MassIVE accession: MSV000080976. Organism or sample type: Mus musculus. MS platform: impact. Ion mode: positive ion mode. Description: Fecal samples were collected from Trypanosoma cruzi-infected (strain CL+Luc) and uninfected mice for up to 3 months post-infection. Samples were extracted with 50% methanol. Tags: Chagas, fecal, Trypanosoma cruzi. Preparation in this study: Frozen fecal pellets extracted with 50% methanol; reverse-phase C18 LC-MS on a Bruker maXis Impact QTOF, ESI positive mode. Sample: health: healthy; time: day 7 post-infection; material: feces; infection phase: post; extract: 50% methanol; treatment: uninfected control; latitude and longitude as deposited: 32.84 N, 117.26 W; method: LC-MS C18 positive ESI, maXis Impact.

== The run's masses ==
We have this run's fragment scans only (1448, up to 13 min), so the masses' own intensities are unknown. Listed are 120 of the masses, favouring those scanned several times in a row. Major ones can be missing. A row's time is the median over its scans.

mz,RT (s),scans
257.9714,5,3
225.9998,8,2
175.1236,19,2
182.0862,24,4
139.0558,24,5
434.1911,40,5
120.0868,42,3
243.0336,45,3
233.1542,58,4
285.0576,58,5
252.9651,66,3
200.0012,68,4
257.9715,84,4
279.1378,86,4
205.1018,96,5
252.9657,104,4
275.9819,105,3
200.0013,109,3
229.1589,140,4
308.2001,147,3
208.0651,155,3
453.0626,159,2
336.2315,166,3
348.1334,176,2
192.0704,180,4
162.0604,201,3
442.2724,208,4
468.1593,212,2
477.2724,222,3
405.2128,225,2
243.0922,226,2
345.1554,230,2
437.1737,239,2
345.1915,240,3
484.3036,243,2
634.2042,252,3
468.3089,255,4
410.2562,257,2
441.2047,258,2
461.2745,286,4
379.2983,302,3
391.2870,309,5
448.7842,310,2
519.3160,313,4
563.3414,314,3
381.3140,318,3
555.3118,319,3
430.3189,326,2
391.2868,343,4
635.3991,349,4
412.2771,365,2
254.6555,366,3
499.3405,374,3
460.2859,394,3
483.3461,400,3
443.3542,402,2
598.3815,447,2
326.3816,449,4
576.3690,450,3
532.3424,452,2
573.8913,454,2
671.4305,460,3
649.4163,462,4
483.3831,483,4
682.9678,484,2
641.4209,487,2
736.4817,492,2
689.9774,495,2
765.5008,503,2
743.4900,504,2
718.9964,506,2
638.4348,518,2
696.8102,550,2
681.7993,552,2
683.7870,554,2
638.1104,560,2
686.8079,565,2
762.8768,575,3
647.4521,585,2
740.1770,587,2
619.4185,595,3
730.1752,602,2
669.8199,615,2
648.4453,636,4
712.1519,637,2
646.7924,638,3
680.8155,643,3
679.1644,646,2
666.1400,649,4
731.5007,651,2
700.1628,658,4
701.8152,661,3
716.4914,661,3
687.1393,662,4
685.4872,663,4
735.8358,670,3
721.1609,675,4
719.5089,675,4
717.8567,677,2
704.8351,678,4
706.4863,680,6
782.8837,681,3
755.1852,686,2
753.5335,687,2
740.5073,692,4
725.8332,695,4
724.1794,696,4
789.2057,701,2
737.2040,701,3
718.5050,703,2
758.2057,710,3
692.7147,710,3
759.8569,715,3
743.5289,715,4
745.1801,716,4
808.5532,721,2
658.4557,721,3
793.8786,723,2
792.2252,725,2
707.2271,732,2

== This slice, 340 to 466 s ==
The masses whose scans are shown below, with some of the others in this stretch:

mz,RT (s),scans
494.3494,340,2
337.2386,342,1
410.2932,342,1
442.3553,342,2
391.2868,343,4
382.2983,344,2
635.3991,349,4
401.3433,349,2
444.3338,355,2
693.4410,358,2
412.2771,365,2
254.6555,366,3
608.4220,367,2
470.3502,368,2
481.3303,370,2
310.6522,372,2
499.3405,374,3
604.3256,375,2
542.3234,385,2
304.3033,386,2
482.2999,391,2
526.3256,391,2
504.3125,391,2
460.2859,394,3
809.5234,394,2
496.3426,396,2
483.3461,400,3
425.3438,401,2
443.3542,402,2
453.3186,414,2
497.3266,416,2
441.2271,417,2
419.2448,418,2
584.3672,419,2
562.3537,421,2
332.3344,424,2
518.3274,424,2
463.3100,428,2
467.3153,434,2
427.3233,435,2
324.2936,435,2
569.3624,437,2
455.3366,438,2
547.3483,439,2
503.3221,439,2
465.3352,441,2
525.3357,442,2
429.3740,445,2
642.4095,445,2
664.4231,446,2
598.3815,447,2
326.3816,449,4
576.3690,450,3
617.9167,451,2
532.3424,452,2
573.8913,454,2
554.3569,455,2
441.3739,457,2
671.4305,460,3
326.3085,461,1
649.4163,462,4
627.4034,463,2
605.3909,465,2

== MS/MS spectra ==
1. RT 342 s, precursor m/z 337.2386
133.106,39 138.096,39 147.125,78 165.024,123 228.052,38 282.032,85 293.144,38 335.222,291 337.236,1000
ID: Tentative composition C20H33O4+. A better scan would help confirm this.

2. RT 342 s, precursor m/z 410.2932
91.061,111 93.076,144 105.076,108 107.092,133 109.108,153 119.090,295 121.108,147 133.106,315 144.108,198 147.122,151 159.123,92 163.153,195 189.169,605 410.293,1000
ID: Tentative composition C23H40NO5+. A better scan would help confirm this.

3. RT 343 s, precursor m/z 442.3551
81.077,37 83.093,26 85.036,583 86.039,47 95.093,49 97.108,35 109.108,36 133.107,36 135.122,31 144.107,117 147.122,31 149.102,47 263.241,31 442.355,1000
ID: Tentative composition C25H48NO5+.

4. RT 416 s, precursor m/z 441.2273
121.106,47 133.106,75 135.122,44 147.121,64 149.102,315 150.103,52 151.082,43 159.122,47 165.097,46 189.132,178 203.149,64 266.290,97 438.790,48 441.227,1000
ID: Ion formula C24H34NaO6+; adduct and structure open. A better scan would help confirm this.

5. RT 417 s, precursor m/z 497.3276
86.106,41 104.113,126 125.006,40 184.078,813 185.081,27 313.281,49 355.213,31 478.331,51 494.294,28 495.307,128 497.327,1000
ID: Tentative composition C29H46NaO5+. A better scan would help confirm this.

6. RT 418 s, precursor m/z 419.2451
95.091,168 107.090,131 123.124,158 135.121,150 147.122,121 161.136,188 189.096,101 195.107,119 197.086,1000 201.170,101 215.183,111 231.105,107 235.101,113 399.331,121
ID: Tentative composition C24H35O6+. Much of the strong signal is not assigned to this ion.

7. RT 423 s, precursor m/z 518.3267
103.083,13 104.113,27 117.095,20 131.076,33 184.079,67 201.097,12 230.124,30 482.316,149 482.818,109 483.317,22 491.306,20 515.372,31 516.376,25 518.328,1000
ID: Tentative composition C26H49NO7P+. A better scan would help confirm this.

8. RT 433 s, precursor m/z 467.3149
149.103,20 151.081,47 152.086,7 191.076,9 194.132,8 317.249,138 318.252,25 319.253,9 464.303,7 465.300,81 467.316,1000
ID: Tentative composition C28H44NaO4+. A better scan would help confirm this.

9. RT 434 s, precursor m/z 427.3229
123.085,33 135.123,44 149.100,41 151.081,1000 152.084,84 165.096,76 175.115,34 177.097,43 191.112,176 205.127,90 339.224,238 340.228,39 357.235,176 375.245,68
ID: C28H43O3+; most likely C28H42O3 as [M+H]+. No structure assigned. Much of the strong signal is not assigned to this ion.

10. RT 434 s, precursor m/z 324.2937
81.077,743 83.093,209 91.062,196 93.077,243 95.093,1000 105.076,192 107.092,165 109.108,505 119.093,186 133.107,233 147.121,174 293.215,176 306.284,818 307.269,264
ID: Tentative composition C20H38NO2+. A better scan would help confirm this.

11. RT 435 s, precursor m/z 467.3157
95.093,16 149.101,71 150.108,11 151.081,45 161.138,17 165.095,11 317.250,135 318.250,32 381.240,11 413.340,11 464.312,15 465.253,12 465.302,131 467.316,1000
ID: Tentative composition C28H44NaO4+. A better scan would help confirm this.

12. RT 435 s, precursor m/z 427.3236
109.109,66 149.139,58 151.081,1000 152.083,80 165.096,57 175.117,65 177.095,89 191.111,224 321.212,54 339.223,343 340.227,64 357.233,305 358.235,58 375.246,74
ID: Tentative composition C28H43O3+. Much of the strong signal is not assigned to this ion.

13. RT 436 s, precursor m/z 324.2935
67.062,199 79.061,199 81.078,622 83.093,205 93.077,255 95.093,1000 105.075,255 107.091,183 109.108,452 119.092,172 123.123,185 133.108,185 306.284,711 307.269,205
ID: Tentative composition C20H38NO2+. A better scan would help confirm this. Much of the strong signal is not assigned to this ion.

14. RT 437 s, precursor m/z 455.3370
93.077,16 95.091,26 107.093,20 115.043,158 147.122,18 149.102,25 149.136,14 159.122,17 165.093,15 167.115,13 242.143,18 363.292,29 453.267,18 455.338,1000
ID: Tentative composition C24H48NaO6+. A better scan would help confirm this.

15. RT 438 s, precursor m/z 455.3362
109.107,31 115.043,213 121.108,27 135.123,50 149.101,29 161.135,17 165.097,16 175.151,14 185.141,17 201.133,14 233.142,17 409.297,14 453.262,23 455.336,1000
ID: Tentative composition C24H48NaO6+. A better scan would help confirm this.

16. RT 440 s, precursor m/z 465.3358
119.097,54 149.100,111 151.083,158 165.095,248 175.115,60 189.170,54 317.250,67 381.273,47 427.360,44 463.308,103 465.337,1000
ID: Tentative composition C29H46NaO3+. This ion alone may not settle the call.

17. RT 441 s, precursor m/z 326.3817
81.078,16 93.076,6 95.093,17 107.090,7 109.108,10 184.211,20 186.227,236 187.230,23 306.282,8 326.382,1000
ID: Tentative composition C22H48N+. A better scan would help confirm this.

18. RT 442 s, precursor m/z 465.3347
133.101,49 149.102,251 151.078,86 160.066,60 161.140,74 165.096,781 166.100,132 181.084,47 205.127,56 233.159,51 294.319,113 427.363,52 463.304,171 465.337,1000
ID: Tentative composition C29H46NaO3+. This ion alone may not settle the call. Much of the strong signal is not assigned to this ion.

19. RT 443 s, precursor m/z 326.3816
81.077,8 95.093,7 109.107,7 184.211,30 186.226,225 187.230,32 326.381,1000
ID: Tentative composition C22H48N+. A better scan would help confirm this.

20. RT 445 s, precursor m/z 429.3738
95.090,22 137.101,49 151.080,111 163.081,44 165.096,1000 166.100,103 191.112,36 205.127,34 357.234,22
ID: Tentative composition C29H49O2+. A better scan would help confirm this. Much of the strong signal is not assigned to this ion.

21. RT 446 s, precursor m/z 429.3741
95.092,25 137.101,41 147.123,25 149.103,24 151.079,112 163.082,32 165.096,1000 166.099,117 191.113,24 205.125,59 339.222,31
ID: Tentative composition C29H49O2+. A better scan would help confirm this. Much of the strong signal is not assigned to this ion.

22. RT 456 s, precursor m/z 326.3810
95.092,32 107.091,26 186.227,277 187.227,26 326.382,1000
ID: Tentatively Didecyl-dimethylammonium, CCCCCCCCCC[N+](C)(C)CCCCCCCCCC or a related isomer (C22H48N, [M]+).

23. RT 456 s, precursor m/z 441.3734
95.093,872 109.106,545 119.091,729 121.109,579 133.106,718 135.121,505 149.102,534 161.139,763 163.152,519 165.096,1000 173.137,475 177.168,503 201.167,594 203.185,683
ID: Ion formula C30H49O2+; adduct and structure open. Much of the strong signal is not assigned to this ion.

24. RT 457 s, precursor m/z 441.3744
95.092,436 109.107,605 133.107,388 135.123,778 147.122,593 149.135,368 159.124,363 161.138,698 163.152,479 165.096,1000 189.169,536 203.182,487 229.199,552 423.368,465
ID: Tentative composition C30H49O2+. Much of the strong signal is not assigned to this ion.

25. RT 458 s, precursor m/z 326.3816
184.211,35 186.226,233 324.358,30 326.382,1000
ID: Tentatively Didecyl-dimethylammonium, CCCCCCCCCC[N+](C)(C)CCCCCCCCCC or a related isomer (C22H48N, [M]+).

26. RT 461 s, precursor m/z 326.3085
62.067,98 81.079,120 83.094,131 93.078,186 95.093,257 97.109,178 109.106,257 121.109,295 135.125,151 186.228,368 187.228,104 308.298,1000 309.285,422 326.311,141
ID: Tentative composition C20H40NO2+.

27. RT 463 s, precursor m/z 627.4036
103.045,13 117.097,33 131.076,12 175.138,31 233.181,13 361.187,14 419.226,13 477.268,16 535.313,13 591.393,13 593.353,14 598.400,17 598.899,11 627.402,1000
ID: Unassigned.

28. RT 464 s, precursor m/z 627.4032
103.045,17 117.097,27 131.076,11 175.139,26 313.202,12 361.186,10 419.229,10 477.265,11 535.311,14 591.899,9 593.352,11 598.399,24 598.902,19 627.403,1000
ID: No annotation.

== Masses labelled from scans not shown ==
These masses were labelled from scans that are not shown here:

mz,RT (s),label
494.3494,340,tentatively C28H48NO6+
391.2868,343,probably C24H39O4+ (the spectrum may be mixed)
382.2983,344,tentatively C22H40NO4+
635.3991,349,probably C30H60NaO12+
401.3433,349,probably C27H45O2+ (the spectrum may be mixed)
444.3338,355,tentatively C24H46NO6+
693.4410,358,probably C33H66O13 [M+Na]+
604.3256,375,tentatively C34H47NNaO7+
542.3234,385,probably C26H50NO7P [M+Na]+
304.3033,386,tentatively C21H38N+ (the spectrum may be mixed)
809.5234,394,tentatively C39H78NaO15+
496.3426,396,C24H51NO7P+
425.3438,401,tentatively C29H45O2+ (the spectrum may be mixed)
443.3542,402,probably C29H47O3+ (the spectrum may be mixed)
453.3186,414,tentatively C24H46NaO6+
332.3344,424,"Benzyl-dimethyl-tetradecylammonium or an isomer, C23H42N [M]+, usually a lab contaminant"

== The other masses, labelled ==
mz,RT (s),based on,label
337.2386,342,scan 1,tentatively C20H33O4+
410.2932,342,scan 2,tentatively C23H40NO5+
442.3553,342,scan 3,tentatively C25H48NO5+
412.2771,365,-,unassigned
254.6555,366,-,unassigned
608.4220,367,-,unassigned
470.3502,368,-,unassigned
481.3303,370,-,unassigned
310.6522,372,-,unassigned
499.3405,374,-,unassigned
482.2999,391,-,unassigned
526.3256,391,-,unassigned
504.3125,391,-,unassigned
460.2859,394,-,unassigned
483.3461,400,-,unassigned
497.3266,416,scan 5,tentatively C29H46NaO5+
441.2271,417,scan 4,probably C24H34NaO6+
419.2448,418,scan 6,tentatively C24H35O6+ (the spectrum may be mixed)
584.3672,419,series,"likely an ethoxylated polymer, in a series 44.026 Da apart in neutral mass"
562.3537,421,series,"likely an ethoxylated polymer, in a series 44.026 Da apart in neutral mass"
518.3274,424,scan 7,"tentatively C26H49NO7P+, in a PEG-type series, so probably a contaminant"
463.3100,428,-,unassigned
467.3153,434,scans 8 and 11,tentatively C28H44NaO4+
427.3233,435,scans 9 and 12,probably C28H42O3 [M+H]+ (the spectrum may be mixed)
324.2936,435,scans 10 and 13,tentatively C20H38NO2+
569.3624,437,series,"likely an ethoxylated polymer, in a series 44.026 Da apart in neutral mass"
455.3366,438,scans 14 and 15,tentatively C24H48NaO6+
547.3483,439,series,"likely an ethoxylated polymer, in a series 44.026 Da apart in neutral mass"
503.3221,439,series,"likely an ethoxylated polymer, in a series 44.026 Da apart in neutral mass"
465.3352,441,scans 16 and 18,tentatively C29H46NaO3+
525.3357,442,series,"likely an ethoxylated polymer, in a series 44.026 Da apart in neutral mass"
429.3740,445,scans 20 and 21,tentatively C29H49O2+ (the spectrum may be mixed)
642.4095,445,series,"likely an ethoxylated polymer, in a series 44.026 Da apart in neutral mass"
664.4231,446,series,"likely an ethoxylated polymer, in a series 44.026 Da apart in neutral mass"
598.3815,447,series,"likely an ethoxylated polymer, in a series 44.026 Da apart in neutral mass"
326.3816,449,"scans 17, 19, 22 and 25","tentatively Didecyl-dimethylammonium or an isomer, C22H48N [M]+, usually a lab contaminant"
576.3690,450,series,"likely an ethoxylated polymer, in a series 44.026 Da apart in neutral mass"
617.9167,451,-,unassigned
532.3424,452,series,"likely an ethoxylated polymer, in a series 44.026 Da apart in neutral mass"
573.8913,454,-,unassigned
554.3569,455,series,"likely an ethoxylated polymer, in a series 44.026 Da apart in neutral mass"
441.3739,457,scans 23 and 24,probably C30H49O2+ (the spectrum may be mixed)
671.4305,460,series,"likely an ethoxylated polymer, in a series 44.026 Da apart in neutral mass"
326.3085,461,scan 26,tentatively C20H40NO2+
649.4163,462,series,"likely an ethoxylated polymer, in a series 44.026 Da apart in neutral mass"
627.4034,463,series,"likely an ethoxylated polymer, in a series 44.026 Da apart in neutral mass"
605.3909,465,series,"likely an ethoxylated polymer, in a series 44.026 Da apart in neutral mass"